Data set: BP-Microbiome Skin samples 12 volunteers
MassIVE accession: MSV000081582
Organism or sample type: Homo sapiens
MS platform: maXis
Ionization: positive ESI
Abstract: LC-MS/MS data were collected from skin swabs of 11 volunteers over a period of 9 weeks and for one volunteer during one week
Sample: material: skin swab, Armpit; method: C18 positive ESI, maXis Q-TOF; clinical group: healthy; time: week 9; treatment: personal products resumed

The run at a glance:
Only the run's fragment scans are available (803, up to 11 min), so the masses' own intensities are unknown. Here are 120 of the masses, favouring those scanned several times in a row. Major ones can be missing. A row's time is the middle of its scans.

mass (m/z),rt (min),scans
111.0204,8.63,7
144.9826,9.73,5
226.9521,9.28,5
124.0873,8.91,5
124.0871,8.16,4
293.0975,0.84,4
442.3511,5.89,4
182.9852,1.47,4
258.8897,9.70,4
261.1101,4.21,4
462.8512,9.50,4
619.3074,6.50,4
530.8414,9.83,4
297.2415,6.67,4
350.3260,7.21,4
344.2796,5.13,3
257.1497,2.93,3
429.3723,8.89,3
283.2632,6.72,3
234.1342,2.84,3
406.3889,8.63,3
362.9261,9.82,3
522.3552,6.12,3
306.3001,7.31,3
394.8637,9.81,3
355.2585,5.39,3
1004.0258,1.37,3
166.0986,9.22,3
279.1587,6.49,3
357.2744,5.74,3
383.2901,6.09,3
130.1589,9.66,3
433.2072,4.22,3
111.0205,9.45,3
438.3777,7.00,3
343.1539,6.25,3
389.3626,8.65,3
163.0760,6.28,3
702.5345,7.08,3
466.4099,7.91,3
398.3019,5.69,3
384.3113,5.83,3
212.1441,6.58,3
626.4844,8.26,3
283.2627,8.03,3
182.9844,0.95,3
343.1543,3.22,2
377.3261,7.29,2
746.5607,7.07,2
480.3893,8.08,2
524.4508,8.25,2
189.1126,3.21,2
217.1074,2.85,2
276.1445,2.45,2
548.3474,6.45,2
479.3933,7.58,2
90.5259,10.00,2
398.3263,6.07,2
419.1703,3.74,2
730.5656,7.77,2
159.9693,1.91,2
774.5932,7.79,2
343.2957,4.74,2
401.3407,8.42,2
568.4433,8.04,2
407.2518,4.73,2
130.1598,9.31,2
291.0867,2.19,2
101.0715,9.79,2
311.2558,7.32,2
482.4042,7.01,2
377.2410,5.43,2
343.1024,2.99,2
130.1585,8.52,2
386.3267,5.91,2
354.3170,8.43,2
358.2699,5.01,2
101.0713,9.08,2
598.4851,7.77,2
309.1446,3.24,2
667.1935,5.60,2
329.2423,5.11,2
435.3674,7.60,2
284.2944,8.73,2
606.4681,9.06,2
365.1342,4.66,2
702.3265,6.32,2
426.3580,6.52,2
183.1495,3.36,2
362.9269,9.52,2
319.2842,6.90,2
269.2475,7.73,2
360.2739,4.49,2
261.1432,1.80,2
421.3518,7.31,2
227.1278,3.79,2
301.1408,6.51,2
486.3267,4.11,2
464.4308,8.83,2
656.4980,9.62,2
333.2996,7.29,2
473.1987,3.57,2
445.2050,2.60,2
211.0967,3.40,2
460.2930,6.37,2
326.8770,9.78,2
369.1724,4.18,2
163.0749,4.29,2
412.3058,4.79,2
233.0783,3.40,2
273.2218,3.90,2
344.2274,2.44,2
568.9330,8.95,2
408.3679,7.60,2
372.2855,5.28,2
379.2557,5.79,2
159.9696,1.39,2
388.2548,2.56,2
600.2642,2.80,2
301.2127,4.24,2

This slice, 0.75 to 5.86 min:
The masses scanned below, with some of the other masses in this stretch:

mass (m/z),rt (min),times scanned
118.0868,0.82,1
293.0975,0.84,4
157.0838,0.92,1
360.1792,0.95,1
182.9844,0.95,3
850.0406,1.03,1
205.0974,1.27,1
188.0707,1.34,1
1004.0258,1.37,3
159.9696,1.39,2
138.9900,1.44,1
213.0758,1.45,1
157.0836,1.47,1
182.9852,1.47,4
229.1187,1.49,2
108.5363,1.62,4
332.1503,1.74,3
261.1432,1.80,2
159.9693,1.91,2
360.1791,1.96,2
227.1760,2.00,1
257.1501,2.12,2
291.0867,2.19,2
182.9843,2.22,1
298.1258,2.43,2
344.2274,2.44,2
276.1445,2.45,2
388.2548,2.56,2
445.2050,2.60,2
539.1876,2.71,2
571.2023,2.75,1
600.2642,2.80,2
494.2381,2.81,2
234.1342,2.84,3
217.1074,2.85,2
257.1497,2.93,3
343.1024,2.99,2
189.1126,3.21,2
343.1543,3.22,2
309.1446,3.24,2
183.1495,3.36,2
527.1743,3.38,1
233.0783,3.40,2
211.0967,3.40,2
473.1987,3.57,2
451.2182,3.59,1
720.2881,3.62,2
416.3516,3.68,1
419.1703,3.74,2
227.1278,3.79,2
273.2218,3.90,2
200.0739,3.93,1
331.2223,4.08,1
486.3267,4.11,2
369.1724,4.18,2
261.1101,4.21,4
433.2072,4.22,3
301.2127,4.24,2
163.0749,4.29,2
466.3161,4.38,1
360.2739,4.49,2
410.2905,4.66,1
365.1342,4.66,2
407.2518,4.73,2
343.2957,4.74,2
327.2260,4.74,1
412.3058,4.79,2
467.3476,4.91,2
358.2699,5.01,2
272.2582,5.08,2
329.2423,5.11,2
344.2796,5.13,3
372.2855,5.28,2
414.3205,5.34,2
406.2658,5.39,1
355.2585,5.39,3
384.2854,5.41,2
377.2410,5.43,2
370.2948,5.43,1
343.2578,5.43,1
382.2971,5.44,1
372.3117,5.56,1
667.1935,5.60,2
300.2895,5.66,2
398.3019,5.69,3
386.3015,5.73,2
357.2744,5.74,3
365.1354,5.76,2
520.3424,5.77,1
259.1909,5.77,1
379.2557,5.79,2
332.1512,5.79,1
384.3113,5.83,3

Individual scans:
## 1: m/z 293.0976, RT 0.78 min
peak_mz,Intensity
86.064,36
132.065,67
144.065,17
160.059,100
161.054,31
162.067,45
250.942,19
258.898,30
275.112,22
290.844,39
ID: Tentatively EDTA, O=C(O)CN(CCN(CC(=O)O)CC(=O)O)CC(=O)O (C10H16N2O8, [M+H]+).

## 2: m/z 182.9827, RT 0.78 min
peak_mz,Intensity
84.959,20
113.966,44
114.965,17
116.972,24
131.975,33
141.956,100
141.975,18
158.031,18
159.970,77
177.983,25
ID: Reads as inorganic or metal-containing ion. A better scan would help confirm this.

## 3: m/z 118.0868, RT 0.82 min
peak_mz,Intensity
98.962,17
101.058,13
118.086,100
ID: Ion formula C5H12NO2+; adduct and structure open. A better scan would help confirm this.

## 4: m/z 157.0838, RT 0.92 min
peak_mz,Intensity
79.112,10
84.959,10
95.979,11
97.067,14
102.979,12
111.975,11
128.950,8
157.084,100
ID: Ion formula probably C6H14NaO3+. Another ion of the same compound would help confirm this.

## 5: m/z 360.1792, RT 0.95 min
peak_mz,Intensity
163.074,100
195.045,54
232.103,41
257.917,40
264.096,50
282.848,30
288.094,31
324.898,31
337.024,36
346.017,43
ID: Ion formula probably C20H26NO5+. A better scan would help confirm this. Much of the strong signal is not assigned to this ion.

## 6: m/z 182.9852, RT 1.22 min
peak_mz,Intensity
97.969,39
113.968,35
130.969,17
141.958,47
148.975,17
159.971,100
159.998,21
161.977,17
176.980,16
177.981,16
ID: Reads as inorganic or metal-containing ion. A better scan would help confirm this.

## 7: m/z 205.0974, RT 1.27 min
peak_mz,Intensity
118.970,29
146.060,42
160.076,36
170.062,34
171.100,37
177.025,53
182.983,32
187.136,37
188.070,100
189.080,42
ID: Ion formula C11H13N2O2+; adduct and structure open.

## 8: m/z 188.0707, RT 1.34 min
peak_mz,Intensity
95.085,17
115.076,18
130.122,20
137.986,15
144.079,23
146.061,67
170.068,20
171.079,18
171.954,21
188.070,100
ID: Ion formula probably C11H10NO2+.

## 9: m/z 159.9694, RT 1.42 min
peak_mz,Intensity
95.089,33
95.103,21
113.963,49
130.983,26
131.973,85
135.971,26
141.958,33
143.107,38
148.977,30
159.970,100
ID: Ion formula probably C4H2NO4S+. A better scan would help confirm this.

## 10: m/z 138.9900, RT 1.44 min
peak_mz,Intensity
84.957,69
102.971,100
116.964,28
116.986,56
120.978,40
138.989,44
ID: Reads as inorganic or metal-containing ion.

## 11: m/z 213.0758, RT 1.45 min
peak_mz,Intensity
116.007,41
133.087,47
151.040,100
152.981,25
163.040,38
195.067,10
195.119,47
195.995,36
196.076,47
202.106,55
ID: Ion formula probably C10H13O5+.

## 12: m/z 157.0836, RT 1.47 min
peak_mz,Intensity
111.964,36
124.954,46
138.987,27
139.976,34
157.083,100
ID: Ion formula probably C6H14NaO3+. Another ion of the same compound would help confirm this.

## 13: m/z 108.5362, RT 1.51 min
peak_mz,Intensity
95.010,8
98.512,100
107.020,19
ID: Reads as inorganic or metal-containing ion. A better scan would help confirm this.

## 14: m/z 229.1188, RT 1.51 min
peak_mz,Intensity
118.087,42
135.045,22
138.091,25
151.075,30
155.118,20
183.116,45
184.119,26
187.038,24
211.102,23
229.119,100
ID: Ion formula C10H17N2O4+; adduct and structure open. A better scan would help confirm this.
Assigned peaks: 118.087 C5H12NO2+; 135.045 C8H7O2+; 138.091 C8H12NO+; 151.075 C9H11O2+; 155.118 C8H15N2O+; 229.119 C10H17N2O4+ precursor

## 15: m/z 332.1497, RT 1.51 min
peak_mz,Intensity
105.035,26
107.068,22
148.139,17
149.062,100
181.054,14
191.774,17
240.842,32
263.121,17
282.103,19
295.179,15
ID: Ion formula C18H22NO5+; adduct and structure open. A better scan would help confirm this. Much of the strong signal is not assigned to this ion.

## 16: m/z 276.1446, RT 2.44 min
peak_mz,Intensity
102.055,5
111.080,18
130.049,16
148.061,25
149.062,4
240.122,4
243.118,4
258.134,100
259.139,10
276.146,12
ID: Ion C12H22NO6+, likely [M+H]+ of C12H21NO6; structure open. Likely class: Carboxylic acids and derivatives.
Ranked candidates for C12H21NO6 [M+H]+: CCCC(O)CCC(=O)NC(CCC(=O)O)C(=O)O (in silico), p=0.08; 2-(3-hydroxyheptanoylamino)pentanedioic acid, CCCCC(O)CC(=O)NC(CCC(=O)O)C(=O)O (in silico), p=0.08; none of these, p=0.84
Assigned peaks: 102.055 C4H8NO2+; 111.080 C7H11O+; 130.049 C5H8NO3+; 148.061 C5H10NO4+; 240.122 C12H18NO4+; 258.134 C12H20NO5+; 276.146 C12H22NO6+ precursor

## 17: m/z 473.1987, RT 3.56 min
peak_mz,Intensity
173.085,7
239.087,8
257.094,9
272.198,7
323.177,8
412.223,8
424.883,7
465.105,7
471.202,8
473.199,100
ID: Ion formula C20H34NaO11+; adduct and structure open. Another ion of the same compound would help confirm this.

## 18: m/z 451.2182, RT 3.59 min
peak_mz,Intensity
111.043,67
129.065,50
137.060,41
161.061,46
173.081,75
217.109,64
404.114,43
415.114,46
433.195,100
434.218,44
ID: Ion formula probably C20H35O11+. A better scan would help confirm this. Much of the strong signal is not assigned to this ion.

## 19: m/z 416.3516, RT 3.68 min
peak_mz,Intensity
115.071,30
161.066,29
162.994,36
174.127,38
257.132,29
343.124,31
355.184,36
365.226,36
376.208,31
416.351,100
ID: Ion formula probably C27H46NO2+. Much of the strong signal is not assigned to this ion.

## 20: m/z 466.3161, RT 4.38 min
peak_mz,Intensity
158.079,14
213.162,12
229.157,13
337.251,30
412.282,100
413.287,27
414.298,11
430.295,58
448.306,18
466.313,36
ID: C26H43NO6, [M+H]+: glycocholic acid or an isomer (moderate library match). CC(CCC(=O)NCC(=O)O)C1CCC2C3C(O)CC4CC(O)CCC4(C)C3CC(O)C12C. Belongs to Steroids and steroid derivatives.
Assigned peaks: 213.162 C16H21+; 229.157 C16H21O+; 337.251 C24H33O+; 412.282 C26H38NO3+; 430.295 C26H40NO4+; 448.306 C26H42NO5+; 466.313 C26H44NO6+ precursor

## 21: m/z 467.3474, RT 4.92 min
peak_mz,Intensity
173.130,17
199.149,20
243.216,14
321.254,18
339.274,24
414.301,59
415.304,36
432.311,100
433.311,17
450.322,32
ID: Glycoursodeoxycholic acid, CC(CCC(=O)NCC(=O)O)C1CCC2C3C(O)CC4CC(O)CCC4(C)C3CCC12C or a close isomer (C26H43NO5, [M+NH4]+). Likely class: Steroids and steroid derivatives.
Assigned peaks: 173.130 C8H17N2O2+; 199.149 C15H19+; 321.254 C19H33N2O2+; 414.301 C26H40NO3+; 432.311 C26H42NO4+; 450.322 C26H44NO5+

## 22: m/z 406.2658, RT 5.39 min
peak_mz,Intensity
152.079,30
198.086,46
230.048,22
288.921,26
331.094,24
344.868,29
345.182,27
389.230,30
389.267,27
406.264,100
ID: Ion formula C20H37N3NaO4+; adduct and structure open. Another ion of the same compound would help confirm this.

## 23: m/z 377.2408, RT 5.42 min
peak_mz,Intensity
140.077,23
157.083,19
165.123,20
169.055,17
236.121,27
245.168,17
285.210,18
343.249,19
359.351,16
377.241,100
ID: Ion formula C19H34N2NaO4+; adduct and structure open. Another ion of the same compound would help confirm this.

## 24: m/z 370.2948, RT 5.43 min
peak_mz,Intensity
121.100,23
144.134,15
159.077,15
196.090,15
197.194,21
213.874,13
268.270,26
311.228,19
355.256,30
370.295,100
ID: Ion formula probably C21H40NO4+. A better scan would help confirm this. Much of the strong signal is not assigned to this ion.

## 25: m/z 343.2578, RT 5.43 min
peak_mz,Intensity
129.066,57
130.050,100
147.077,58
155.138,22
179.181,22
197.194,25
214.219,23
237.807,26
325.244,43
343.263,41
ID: Ion C18H35N2O4+, likely [M+H]+ of C18H34N2O4; structure open.

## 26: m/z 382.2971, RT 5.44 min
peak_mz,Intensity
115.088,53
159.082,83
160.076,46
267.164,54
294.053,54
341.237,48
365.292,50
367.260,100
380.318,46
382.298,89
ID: Ion formula probably C22H40NO4+. A better scan would help confirm this. Much of the strong signal is not assigned to this ion.

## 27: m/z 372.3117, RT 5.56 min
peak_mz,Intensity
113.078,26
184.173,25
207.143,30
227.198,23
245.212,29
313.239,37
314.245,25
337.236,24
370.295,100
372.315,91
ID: Neutral losses: C3H9N to 313.239. Candidate ion formulas, none certain: C21H42NO4+, score 0.48. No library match.

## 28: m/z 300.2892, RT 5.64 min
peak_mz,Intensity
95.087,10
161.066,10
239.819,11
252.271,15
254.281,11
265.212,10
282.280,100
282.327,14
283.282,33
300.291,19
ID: Ion formula C18H38NO2+; adduct and structure open.

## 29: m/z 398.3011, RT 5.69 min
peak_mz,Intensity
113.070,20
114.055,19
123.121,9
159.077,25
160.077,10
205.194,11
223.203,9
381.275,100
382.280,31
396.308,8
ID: Probably FA 15:1 amide of citrulline, C21H39N3O4, as [M+H]+.
Assigned peaks: 113.070 C5H9N2O+; 114.055 C5H8NO2+; 159.077 C6H11N2O3+; 205.194 C15H25+; 381.275 C21H37N2O4+

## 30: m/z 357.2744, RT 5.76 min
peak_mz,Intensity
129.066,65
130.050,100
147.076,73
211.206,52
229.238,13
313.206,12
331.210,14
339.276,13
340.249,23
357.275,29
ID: Likely Gln-C14:0, CCCCCCCCCCCCCC(=O)NC(CCC(N)=O)C(=O)O or a close isomer (C19H36N2O4, [M+H]+). Likely class: Carboxylic acids and derivatives.
Ranked candidates for C19H36N2O4 [M+H]+: Gln-C14:0, CCCCCCCCCCCCCC(=O)NC(CCC(N)=O)C(=O)O, p=0.43; 5-amino-5-oxo-4-(tetradecanoylamino)pentanoic acid, CCCCCCCCCCCCCC(=O)NC(CCC(=O)O)C(N)=O, p=0.06; none of these, p=0.51
Assigned peaks: 129.066 C5H9N2O2+; 130.050 C5H8NO3+; 147.076 C5H11N2O3+; 211.206 C14H27O+; 340.249 C19H34NO4+; 357.275 C19H37N2O4+ precursor

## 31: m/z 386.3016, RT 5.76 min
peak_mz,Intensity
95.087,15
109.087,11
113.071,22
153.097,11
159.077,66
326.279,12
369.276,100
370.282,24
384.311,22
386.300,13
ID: Ion C20H40N3O4+, likely [M+H]+ of C20H39N3O4; structure open. Likely class: Carboxylic acids and derivatives.
Ranked candidates for C20H39N3O4 [M+H]+: Citrulline-C14:0, CCCCCCCCCCCCCC(=O)NC(CCCNC(N)=O)C(=O)O (in silico), p=0.08; none of these, p=0.92
Assigned peaks: 95.087 C7H11+; 113.071 C5H9N2O+; 159.077 C6H11N2O3+; 326.279 C18H36N3O2+; 369.276 C20H37N2O4+; 386.300 C20H40N3O4+ precursor

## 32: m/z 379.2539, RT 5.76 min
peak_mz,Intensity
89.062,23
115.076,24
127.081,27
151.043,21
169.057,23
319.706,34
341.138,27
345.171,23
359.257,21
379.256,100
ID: Comes out with scan 30, and together they fit one molecule, C19H36N2O4, as [M+H]+ there and [M+Na]+ here. That would make the ion C19H36N2NaO4+.

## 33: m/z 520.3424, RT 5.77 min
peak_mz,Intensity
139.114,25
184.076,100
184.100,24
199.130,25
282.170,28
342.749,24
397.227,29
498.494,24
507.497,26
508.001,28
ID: Ion formula probably C26H51NO7P+. A better scan would help confirm this. Much of the strong signal is not assigned to this ion.

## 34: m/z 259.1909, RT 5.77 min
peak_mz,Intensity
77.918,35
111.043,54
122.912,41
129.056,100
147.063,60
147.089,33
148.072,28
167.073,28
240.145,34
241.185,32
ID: Ion C14H27O4+, likely [M+H]+ of C14H26O4; structure open.

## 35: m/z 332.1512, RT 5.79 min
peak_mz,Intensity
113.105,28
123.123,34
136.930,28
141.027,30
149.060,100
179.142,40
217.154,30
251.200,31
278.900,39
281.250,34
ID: Ion formula probably C18H22NO5+. A better scan would help confirm this. Much of the strong signal is not assigned to this ion.

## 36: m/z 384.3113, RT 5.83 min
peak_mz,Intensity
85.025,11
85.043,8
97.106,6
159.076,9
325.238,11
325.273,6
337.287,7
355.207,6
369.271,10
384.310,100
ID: Ion formula probably C22H42NO4+.

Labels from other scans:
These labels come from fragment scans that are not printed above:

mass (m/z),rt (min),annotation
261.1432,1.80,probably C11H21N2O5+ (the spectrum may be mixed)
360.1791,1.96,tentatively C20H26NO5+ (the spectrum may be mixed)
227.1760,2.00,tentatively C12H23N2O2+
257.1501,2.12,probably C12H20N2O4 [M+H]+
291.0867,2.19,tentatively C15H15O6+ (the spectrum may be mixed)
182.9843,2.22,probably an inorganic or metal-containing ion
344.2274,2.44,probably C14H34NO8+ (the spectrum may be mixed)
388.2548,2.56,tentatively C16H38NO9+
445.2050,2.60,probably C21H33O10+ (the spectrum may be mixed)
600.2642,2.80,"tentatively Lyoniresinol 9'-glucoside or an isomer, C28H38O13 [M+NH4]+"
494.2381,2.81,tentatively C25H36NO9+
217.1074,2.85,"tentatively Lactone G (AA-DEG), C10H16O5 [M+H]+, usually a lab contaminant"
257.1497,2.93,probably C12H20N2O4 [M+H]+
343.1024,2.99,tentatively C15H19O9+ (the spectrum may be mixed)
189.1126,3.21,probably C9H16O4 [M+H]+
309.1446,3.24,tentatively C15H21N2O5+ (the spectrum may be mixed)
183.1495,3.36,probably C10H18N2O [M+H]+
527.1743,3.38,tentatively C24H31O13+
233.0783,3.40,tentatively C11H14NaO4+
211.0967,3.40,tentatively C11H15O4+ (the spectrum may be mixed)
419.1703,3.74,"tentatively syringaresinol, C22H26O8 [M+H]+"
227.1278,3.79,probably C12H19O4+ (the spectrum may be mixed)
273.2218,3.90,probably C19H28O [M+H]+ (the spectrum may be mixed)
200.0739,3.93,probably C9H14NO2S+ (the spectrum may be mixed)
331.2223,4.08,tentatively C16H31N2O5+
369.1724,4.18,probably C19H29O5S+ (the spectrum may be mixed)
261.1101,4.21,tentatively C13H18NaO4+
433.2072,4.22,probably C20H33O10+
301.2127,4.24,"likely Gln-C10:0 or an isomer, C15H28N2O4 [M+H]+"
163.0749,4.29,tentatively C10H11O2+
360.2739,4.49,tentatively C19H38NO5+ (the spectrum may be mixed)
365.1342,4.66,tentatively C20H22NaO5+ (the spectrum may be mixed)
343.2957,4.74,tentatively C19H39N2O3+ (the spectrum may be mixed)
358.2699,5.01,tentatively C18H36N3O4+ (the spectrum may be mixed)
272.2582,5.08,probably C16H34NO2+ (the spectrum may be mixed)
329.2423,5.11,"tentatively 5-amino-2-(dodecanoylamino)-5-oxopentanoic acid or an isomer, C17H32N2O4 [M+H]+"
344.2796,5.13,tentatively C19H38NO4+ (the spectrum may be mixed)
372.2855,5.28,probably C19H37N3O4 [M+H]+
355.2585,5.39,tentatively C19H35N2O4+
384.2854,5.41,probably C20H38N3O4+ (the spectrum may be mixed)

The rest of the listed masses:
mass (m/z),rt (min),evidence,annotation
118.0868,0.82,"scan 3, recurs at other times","probably C5H12NO2+ (perhaps background, or a peak's tail)"
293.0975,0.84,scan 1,"tentatively EDTA, C10H16N2O8 [M+H]+, usually a lab contaminant"
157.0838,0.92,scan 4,tentatively C6H14NaO3+
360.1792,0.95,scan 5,tentatively C20H26NO5+ (the spectrum may be mixed)
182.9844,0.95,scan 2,probably an inorganic or metal-containing ion
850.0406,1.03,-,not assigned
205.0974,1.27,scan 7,probably C11H13N2O2+
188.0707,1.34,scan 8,tentatively C11H10NO2+
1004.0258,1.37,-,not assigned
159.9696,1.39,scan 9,tentatively C4H2NO4S+
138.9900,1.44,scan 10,probably an inorganic or metal-containing ion
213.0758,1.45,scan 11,tentatively C10H13O5+
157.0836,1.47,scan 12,tentatively C6H14NaO3+
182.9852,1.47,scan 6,probably an inorganic or metal-containing ion
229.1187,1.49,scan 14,probably C10H17N2O4+
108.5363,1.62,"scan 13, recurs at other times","probably an inorganic or metal-containing ion (perhaps background, or a peak's tail)"
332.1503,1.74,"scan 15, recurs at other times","probably C18H22NO5+ (the spectrum may be mixed) (perhaps background, or a peak's tail)"
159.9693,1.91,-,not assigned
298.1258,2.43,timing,probably [M+Na]+ of the molecule that gives 276.1445 (C12H21NO6)
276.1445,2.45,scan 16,probably C12H21NO6 [M+H]+
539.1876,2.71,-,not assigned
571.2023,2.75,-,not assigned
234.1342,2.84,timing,"probably [M+NH4]+ of the molecule that gives 217.1074 (tentatively Lactone G (AA-DEG)), usually a lab contaminant"
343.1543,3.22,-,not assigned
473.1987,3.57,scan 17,probably C20H34NaO11+
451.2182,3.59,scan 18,tentatively C20H35O11+ (the spectrum may be mixed)
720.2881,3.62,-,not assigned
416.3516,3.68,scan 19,tentatively C27H46NO2+ (the spectrum may be mixed)
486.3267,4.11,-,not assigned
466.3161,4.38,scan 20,"tentatively glycocholic acid or an isomer, C26H43NO6 [M+H]+"
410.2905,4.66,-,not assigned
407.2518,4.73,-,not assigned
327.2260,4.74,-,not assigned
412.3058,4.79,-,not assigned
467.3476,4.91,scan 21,"Glycoursodeoxycholic acid or an isomer, C26H43NO5 [M+NH4]+"
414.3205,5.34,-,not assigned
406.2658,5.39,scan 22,probably C20H37N3NaO4+
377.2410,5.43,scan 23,probably C19H34N2NaO4+
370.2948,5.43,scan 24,tentatively C21H40NO4+ (the spectrum may be mixed)
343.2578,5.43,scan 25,probably C18H34N2O4 [M+H]+
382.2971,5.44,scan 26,tentatively C22H40NO4+ (the spectrum may be mixed)
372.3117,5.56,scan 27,not assigned
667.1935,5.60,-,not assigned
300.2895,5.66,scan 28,probably C18H38NO2+
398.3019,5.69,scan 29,"likely FA 15:1 amide of citrulline, C21H39N3O4 [M+H]+"
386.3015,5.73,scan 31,probably C20H39N3O4 [M+H]+
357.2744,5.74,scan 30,"likely Gln-C14:0 or an isomer, C19H36N2O4 [M+H]+"
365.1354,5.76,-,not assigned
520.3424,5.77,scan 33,tentatively C26H51NO7P+ (the spectrum may be mixed)
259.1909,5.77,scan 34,probably C14H26O4 [M+H]+
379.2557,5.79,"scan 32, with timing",probably [M+Na]+ of the molecule that gives 357.2744 (likely Gln-C14:0 or an isomer)
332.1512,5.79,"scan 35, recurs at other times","tentatively C18H22NO5+ (the spectrum may be mixed) (perhaps background, or a peak's tail)"
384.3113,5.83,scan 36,tentatively C22H42NO4+

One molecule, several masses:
- At 2.45 min, 2 masses probably come from one molecule, C12H21NO6: 276.1445 [M+H]+ and 298.1258 [M+Na]+.
- At 2.85 min, 2 masses probably come from one molecule, tentatively Lactone G (AA-DEG) (C10H16O5), usually a lab contaminant: 217.1074 [M+H]+ and 234.1342 [M+NH4]+.
- At 5.74 min, 2 masses probably come from one molecule, likely Gln-C14:0 or an isomer (C19H36N2O4): 357.2744 [M+H]+ and 379.2557 [M+Na]+.